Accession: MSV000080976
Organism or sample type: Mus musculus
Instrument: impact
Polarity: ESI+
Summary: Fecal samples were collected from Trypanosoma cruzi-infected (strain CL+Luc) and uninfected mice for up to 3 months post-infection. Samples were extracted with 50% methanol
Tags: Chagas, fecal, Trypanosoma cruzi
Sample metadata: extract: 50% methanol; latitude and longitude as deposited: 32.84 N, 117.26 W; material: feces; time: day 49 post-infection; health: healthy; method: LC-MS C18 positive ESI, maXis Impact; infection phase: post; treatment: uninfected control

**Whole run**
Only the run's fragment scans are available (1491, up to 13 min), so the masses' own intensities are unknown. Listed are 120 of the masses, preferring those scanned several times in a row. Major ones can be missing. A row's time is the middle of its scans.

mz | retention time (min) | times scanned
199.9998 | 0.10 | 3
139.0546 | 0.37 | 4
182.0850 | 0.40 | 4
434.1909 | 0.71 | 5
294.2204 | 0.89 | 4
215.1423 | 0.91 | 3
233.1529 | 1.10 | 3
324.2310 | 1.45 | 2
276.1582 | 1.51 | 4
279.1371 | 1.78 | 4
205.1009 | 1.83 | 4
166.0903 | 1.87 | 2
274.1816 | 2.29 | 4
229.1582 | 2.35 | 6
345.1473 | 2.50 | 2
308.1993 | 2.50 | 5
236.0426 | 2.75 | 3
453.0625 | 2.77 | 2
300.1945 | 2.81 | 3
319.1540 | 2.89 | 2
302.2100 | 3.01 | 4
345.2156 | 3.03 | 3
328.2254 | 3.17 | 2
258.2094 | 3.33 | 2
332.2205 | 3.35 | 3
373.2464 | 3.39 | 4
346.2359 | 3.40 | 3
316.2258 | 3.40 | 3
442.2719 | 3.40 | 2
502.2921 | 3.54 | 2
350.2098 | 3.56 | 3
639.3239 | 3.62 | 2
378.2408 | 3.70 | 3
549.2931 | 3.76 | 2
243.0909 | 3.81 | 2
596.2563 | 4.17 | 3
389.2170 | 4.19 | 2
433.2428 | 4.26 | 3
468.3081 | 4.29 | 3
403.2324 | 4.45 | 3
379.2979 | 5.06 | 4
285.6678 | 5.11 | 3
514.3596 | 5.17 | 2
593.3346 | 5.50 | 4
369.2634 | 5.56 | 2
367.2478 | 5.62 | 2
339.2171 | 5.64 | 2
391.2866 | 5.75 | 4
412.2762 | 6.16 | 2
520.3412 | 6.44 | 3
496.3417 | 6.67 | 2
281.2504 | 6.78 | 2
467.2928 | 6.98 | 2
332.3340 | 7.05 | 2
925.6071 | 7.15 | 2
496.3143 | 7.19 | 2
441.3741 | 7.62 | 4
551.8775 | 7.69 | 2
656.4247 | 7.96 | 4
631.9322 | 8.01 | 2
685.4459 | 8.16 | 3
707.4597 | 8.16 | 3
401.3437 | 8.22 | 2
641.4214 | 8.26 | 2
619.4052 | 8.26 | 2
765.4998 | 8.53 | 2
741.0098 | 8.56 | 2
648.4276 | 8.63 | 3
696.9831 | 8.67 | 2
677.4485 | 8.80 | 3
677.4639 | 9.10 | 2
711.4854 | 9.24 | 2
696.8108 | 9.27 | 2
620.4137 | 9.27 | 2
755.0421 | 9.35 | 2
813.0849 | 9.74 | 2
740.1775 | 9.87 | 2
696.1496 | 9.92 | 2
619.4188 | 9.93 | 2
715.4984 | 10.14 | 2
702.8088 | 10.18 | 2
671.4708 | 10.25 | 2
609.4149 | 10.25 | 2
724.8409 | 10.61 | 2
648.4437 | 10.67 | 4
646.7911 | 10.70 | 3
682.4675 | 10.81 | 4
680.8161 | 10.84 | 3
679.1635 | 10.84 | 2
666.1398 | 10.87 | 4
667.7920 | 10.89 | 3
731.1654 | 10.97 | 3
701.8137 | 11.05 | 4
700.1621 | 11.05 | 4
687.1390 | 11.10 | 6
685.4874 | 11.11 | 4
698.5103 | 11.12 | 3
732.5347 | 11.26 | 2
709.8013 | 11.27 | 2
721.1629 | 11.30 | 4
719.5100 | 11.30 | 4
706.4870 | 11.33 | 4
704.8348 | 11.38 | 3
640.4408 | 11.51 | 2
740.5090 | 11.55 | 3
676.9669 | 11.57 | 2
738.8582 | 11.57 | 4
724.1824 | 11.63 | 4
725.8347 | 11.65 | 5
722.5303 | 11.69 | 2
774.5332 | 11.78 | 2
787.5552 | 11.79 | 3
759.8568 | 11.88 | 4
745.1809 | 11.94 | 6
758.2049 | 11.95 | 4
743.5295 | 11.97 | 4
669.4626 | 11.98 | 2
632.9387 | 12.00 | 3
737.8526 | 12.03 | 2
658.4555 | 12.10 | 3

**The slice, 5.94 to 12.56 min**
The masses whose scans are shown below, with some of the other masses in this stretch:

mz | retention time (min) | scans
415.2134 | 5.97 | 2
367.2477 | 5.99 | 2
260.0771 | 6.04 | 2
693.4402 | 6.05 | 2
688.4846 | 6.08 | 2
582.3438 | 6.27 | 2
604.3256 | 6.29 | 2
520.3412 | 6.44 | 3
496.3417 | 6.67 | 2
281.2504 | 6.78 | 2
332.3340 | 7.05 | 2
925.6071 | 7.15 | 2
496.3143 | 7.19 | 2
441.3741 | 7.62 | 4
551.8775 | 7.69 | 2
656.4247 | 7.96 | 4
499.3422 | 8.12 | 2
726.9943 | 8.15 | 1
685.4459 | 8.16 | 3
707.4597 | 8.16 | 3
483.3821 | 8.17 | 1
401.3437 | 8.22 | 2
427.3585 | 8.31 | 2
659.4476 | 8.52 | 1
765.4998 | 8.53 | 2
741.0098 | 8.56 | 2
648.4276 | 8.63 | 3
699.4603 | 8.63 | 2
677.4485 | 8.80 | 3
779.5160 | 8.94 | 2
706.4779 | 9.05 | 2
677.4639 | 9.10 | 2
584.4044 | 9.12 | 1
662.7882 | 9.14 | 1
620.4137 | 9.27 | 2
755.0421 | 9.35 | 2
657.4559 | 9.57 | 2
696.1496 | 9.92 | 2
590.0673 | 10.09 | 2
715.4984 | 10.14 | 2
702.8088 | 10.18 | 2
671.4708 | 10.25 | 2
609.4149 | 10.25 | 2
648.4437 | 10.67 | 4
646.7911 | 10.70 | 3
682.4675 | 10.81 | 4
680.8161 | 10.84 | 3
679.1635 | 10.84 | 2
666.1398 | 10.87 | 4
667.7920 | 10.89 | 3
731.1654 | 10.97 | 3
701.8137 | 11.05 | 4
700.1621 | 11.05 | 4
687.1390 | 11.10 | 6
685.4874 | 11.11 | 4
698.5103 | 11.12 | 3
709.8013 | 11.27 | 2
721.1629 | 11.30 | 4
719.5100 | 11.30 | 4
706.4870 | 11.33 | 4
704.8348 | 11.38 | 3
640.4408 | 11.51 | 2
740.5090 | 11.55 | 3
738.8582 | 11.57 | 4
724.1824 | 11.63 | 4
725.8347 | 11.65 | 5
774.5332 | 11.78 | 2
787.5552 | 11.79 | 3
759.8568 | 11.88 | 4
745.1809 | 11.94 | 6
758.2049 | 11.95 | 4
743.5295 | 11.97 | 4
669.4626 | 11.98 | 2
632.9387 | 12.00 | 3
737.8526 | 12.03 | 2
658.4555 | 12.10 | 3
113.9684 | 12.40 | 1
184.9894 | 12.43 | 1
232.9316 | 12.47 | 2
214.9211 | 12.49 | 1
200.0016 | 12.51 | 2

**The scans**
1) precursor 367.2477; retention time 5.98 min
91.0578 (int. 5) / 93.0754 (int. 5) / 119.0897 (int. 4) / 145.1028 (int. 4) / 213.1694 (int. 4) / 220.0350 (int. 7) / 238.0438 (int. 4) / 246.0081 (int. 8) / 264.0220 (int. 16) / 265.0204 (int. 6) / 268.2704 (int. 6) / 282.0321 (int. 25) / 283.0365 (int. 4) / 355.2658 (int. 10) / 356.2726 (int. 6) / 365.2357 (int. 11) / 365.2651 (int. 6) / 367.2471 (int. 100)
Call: Tentative composition C21H35O5+. This scan alone may not settle the call.

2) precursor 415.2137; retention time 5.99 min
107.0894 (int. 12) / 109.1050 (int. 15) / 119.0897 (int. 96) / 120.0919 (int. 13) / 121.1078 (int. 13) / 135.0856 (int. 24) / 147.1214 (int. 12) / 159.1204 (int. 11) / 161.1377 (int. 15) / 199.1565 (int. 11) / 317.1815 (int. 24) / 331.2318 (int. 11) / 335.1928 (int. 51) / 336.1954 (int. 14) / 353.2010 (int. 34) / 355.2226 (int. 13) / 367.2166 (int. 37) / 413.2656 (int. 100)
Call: Tentative composition C24H31O6+. Much of the strong signal is not assigned to this ion.

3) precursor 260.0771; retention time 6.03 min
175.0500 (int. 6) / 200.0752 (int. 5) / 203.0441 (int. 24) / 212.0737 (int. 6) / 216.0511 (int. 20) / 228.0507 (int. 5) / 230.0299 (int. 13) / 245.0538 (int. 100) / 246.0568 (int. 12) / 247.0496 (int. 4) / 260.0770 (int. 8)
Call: Ion C14H14NO2S+, likely [M+H]+ of C14H13NO2S; structure open. Estimated probability 0.88.
Peak formulas, by exact mass:
- m/z 228.0507 C13H10NOS+
- m/z 230.0299 C12H8NO2S+
- m/z 245.0538 C13H11NO2S+•
- m/z 260.0770 C14H14NO2S+ precursor

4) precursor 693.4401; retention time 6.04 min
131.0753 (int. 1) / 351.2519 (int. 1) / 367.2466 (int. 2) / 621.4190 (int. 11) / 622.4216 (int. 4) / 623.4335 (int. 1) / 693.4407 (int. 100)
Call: Tentative composition C33H66NaO13+. Another ion of the same compound would help confirm this. Estimated probability 0.56.
Peak formulas, by exact mass:
- m/z 351.2519 C19H36NaO4+
- m/z 621.4190 C30H62NaO11+
- m/z 693.4407 C33H66NaO13+ precursor

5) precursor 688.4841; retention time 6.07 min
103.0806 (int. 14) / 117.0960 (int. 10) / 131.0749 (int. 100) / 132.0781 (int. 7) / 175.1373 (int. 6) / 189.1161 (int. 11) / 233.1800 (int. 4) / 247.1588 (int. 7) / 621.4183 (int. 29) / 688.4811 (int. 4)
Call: Tentative composition C33H70NO13+. This scan alone may not settle the call. Estimated probability 0.88.
Peak formulas, by exact mass:
- m/z 189.1161 C12H15NO+•
- m/z 688.4811 C33H70NO13+ precursor

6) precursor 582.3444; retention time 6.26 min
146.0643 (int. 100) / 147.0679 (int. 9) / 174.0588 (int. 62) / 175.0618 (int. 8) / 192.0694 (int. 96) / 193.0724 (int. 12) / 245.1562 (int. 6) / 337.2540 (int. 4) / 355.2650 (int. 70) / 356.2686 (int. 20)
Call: Ion formula C34H48NO7+; adduct and structure open. This scan alone may not settle the call. Much of the strong signal is not assigned to this ion.

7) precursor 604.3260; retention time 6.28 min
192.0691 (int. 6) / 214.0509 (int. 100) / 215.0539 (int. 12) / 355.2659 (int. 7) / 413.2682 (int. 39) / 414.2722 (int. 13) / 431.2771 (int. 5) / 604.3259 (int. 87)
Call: Tentative composition C34H47NNaO7+. Estimated probability 0.64.
Chance of each structure for C34H47NO7 [M+Na]+:
- CC(CCC(=O)O)C1CCC2C3C(O)CC4CC(OC(=O)CC5C(=O)Nc6ccccc65)CCC4(C)C3CC(O)C12C (in silico) (0.23)
- other (0.77)
Peak formulas, by exact mass:
- m/z 214.0509 C12H8NO3+
- m/z 355.2659 C24H35O2+
- m/z 604.3259 C34H47NNaO7+ precursor

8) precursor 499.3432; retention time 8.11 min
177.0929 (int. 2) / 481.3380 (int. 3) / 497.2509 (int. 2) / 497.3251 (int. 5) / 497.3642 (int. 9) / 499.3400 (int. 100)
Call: Ion C29H48NaO5+, likely [M+Na]+ of C29H48O5; structure open.

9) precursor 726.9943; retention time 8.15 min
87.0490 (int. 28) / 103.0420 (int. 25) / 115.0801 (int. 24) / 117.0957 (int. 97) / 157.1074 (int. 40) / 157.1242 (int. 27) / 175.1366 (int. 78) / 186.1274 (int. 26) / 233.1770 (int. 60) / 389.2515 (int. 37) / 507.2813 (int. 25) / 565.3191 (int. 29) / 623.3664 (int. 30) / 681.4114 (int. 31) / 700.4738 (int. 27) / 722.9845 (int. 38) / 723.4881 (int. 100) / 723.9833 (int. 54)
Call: Unassigned.

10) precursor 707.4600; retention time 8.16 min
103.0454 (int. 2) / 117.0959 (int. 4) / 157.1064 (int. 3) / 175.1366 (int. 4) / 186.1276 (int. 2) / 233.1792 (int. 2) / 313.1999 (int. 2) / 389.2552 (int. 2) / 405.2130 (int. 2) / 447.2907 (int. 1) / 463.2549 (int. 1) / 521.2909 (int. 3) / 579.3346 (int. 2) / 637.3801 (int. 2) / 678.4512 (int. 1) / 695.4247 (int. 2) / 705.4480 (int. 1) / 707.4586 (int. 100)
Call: Tentative composition C34H68NaO13+. This scan alone may not settle the call.

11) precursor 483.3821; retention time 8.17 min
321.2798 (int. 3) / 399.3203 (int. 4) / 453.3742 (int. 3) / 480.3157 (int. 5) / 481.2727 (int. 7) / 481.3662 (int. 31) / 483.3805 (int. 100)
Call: Tentative composition C30H52NaO3+. This scan alone may not settle the call.

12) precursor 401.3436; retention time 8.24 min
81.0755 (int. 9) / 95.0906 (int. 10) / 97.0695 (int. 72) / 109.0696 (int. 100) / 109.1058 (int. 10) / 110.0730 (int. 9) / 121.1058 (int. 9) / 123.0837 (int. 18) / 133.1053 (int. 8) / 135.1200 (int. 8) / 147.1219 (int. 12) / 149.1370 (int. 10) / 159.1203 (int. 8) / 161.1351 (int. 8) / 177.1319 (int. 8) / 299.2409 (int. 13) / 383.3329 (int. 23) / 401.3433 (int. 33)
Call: Ion C27H45O2+, likely [M+H]+ of C27H44O2; structure open. Much of the strong signal is not assigned to this ion.

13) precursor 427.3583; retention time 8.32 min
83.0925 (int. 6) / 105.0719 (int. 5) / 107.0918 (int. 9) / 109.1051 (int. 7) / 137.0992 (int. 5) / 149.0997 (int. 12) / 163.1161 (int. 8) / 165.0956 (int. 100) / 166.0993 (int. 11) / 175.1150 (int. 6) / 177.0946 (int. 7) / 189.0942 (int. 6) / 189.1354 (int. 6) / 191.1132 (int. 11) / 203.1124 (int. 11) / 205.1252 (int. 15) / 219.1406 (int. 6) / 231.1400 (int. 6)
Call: Ion formula C29H47O2+; adduct and structure open. This scan alone may not settle the call. Much of the strong signal is not assigned to this ion.

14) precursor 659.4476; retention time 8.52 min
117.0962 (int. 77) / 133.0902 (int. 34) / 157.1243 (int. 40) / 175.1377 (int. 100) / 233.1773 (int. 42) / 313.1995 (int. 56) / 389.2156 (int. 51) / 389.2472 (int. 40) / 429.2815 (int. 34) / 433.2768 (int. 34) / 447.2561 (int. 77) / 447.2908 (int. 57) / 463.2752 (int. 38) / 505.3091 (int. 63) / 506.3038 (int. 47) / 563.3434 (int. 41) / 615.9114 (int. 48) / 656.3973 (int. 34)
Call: Not annotated.

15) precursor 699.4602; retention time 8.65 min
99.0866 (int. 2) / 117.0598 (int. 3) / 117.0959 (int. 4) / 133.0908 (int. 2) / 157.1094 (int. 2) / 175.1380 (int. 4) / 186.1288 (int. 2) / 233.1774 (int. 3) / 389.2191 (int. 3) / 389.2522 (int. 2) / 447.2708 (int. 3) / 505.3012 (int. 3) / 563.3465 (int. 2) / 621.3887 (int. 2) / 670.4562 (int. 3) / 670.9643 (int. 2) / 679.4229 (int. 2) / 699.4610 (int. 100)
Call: No annotation.

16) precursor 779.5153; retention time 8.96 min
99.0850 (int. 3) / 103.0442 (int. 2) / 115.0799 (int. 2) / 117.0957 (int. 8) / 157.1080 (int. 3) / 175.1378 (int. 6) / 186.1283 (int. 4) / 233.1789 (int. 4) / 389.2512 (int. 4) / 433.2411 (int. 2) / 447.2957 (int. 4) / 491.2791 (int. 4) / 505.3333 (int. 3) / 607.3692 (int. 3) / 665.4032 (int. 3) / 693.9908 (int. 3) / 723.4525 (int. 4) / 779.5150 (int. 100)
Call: Mass differences fit C4H8 to 723.4525.

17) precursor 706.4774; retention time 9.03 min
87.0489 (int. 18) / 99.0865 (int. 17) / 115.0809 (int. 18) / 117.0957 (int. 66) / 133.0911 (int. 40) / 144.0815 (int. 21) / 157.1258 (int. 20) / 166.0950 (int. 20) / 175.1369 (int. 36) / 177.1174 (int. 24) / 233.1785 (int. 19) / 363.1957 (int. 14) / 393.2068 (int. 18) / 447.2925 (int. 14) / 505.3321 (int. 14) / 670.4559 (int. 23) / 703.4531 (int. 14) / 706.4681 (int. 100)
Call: Mass differences fit 2 H2O to 670.4559.

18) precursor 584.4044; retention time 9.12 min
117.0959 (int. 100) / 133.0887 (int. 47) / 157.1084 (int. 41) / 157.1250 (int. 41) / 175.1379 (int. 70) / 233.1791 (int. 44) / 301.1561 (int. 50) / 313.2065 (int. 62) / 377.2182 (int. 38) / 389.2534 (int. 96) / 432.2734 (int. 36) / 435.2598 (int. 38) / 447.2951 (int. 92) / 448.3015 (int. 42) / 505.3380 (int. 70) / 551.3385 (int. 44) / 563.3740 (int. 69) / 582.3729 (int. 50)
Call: Tentative composition C28H58NO11+. This spectrum alone may not be enough to confirm it. Much of the strong signal is not assigned to this ion.

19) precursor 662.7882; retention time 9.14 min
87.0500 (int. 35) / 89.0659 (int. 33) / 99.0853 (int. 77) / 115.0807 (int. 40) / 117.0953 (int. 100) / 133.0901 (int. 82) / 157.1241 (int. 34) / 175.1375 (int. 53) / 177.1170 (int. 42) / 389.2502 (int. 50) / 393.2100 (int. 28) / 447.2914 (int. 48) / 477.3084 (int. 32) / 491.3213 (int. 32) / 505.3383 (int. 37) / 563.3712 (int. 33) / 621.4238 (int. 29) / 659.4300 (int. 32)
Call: Unknown.

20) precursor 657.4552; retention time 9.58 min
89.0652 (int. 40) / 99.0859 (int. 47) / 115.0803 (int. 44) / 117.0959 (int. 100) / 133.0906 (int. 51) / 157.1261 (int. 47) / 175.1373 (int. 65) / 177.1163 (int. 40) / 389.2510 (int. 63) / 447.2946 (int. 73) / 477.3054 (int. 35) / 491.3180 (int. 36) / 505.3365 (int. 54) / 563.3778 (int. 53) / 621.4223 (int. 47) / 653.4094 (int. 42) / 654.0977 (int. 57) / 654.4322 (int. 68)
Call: Tentative composition C34H66NaO10+. This spectrum alone may not be enough to confirm it. Much of the strong signal is not assigned to this ion.

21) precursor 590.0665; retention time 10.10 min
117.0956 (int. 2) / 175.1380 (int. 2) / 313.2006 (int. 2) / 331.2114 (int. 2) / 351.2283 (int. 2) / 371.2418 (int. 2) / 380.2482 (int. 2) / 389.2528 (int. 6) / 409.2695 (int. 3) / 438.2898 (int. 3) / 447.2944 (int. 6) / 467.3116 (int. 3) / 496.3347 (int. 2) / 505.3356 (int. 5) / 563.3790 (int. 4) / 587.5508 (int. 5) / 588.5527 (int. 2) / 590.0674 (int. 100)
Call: Reads as inorganic or metal-containing ion. This scan alone may not settle the call. Estimated probability 0.78.

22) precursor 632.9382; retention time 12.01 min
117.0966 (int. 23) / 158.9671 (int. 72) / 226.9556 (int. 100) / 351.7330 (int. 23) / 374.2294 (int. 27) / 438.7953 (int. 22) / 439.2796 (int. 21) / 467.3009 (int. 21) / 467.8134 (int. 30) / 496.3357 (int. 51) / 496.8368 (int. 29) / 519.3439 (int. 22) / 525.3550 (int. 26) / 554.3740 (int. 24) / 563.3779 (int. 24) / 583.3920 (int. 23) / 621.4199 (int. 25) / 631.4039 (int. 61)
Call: Reads as inorganic or metal-containing ion. This scan alone may not settle the call. Estimated probability 0.62.

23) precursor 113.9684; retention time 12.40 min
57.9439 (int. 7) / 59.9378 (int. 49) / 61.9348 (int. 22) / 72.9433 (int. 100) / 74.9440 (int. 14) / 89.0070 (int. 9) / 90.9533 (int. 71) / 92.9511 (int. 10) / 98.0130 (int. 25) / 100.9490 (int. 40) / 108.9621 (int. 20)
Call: Reads as inorganic or metal-containing ion. Estimated probability 0.80.

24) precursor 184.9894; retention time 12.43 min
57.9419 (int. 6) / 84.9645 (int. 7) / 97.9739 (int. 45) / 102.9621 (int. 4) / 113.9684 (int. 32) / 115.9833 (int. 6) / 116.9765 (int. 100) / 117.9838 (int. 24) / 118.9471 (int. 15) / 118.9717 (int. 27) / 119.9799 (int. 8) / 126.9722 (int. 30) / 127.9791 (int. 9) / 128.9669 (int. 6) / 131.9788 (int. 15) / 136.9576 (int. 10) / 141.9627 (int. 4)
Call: Reads as inorganic or metal-containing ion. Estimated probability 0.80.

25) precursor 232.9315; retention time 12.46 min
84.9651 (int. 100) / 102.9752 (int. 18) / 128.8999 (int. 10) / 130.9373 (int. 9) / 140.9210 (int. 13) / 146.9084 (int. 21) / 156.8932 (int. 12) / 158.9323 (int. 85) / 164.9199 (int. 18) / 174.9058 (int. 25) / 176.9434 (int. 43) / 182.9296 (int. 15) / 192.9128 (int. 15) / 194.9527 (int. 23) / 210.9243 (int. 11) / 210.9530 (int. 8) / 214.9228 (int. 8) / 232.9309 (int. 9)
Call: Reads as inorganic or metal-containing ion. Estimated probability 0.80.

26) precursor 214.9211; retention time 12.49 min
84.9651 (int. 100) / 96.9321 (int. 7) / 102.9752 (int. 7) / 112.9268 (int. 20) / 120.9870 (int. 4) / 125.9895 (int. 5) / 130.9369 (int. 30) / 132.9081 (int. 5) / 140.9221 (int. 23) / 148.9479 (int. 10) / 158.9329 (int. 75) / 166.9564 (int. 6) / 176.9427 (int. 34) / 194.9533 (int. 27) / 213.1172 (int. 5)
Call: Reads as inorganic or metal-containing ion. Estimated probability 0.80.

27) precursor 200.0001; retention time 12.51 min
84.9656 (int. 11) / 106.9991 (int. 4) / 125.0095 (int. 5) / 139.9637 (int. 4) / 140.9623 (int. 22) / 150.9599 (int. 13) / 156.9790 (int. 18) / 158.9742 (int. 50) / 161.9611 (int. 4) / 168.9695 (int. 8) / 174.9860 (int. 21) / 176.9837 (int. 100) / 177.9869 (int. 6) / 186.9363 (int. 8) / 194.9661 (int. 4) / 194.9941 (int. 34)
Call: Reads as inorganic or metal-containing ion. Estimated probability 0.80.

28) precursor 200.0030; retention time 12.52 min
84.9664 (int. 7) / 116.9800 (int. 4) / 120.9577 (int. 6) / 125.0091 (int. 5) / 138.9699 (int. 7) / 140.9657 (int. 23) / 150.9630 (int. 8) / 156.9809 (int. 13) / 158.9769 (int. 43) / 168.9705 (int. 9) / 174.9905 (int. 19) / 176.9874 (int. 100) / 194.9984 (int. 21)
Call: Reads as inorganic or metal-containing ion. Estimated probability 0.80.

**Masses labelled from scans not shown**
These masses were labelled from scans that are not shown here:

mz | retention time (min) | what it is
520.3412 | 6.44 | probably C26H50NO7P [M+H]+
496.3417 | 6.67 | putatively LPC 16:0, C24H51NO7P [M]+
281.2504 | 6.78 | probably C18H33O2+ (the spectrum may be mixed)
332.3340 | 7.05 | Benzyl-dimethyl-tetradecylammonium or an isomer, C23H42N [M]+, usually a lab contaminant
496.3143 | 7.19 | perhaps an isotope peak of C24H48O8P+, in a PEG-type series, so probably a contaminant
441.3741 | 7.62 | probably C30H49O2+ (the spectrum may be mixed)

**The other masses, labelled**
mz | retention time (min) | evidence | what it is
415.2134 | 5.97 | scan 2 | tentatively C24H31O6+ (the spectrum may be mixed)
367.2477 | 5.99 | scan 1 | tentatively C21H35O5+
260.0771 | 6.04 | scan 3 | probably C14H13NO2S [M+H]+
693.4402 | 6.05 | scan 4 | tentatively C33H66NaO13+
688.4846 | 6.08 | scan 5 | tentatively C33H70NO13+
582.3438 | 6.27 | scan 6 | probably C34H48NO7+ (the spectrum may be mixed)
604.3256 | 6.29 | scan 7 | tentatively C34H47NNaO7+
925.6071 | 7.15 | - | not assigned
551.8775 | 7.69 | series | probably a PEG-type polymer or detergent, one of a series 44.026 Da apart in neutral mass
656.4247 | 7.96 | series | probably a PEG-type polymer or detergent, one of a series 44.026 Da apart in neutral mass
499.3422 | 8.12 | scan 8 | probably C29H48O5 [M+Na]+
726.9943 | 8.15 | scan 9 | not assigned
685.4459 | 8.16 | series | probably a PEG-type polymer or detergent, one of a series 44.026 Da apart in neutral mass
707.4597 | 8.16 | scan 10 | tentatively C34H68NaO13+, in a PEG-type series, so probably a contaminant
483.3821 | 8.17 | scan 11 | tentatively C30H52NaO3+
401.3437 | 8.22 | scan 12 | probably C27H44O2 [M+H]+ (the spectrum may be mixed)
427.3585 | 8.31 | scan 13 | probably C29H47O2+ (the spectrum may be mixed)
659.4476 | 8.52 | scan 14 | not assigned
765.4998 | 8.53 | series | probably a PEG-type polymer or detergent, one of a series 44.026 Da apart in neutral mass
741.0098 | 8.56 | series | probably a PEG-type polymer or detergent, one of a series 44.026 Da apart in neutral mass
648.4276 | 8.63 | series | probably a PEG-type polymer or detergent, one of a series 44.026 Da apart in neutral mass
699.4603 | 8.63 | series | probably a PEG-type polymer or detergent, one of a series 44.026 Da apart in neutral mass
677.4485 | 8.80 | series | probably a PEG-type polymer or detergent, one of a series 44.026 Da apart in neutral mass
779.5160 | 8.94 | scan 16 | not assigned
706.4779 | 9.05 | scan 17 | not assigned
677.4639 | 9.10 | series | probably a PEG-type polymer or detergent, one of a series 44.026 Da apart in neutral mass
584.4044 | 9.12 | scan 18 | tentatively C28H58NO11+ (the spectrum may be mixed)
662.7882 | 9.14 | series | probably a PEG-type polymer or detergent, one of a series 44.026 Da apart in neutral mass
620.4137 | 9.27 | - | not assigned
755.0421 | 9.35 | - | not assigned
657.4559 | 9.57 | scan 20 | tentatively C34H66NaO10+ (the spectrum may be mixed), in a PEG-type series, so probably a contaminant
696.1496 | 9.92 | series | probably a PEG-type polymer or detergent, one of a series 44.026 Da apart in neutral mass
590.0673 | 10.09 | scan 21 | probably an inorganic or metal-containing ion
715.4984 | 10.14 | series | probably a PEG-type polymer or detergent, one of a series 44.026 Da apart in neutral mass
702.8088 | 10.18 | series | probably a PEG-type polymer or detergent, one of a series 44.026 Da apart in neutral mass
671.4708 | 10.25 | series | probably a PEG-type polymer or detergent, one of a series 44.026 Da apart in neutral mass
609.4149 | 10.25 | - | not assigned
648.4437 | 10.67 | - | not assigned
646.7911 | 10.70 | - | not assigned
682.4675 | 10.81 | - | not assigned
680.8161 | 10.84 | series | probably a PEG-type polymer or detergent, one of a series 44.026 Da apart in neutral mass
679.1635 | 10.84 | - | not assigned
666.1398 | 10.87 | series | probably a PEG-type polymer or detergent, one of a series 44.026 Da apart in neutral mass
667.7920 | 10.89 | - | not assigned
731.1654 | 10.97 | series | probably a PEG-type polymer or detergent, one of a series 44.026 Da apart in neutral mass
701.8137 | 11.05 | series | probably a PEG-type polymer or detergent, one of a series 44.026 Da apart in neutral mass
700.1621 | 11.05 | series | probably a PEG-type polymer or detergent, one of a series 44.026 Da apart in neutral mass
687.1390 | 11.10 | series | probably a PEG-type polymer or detergent, one of a series 44.026 Da apart in neutral mass
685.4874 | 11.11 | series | probably a PEG-type polymer or detergent, one of a series 44.026 Da apart in neutral mass
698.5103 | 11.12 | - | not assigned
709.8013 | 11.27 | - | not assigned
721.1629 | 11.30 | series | probably a PEG-type polymer or detergent, one of a series 44.026 Da apart in neutral mass
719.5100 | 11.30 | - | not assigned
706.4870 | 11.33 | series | probably a PEG-type polymer or detergent, one of a series 44.026 Da apart in neutral mass
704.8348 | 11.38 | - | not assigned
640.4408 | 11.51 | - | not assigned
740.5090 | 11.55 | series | probably a PEG-type polymer or detergent, one of a series 44.026 Da apart in neutral mass
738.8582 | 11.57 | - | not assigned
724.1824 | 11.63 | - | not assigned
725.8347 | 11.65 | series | probably a PEG-type polymer or detergent, one of a series 44.026 Da apart in neutral mass
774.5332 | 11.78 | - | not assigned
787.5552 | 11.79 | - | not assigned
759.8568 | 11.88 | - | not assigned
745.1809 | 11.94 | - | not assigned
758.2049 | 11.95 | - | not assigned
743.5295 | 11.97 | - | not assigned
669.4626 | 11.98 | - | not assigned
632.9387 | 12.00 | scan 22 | probably an inorganic or metal-containing ion
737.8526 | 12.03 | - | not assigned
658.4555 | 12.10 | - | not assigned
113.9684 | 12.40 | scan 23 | probably an inorganic or metal-containing ion
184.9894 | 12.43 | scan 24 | probably an inorganic or metal-containing ion
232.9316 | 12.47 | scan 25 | probably an inorganic or metal-containing ion
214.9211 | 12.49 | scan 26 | probably an inorganic or metal-containing ion
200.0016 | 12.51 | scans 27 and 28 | probably an inorganic or metal-containing ion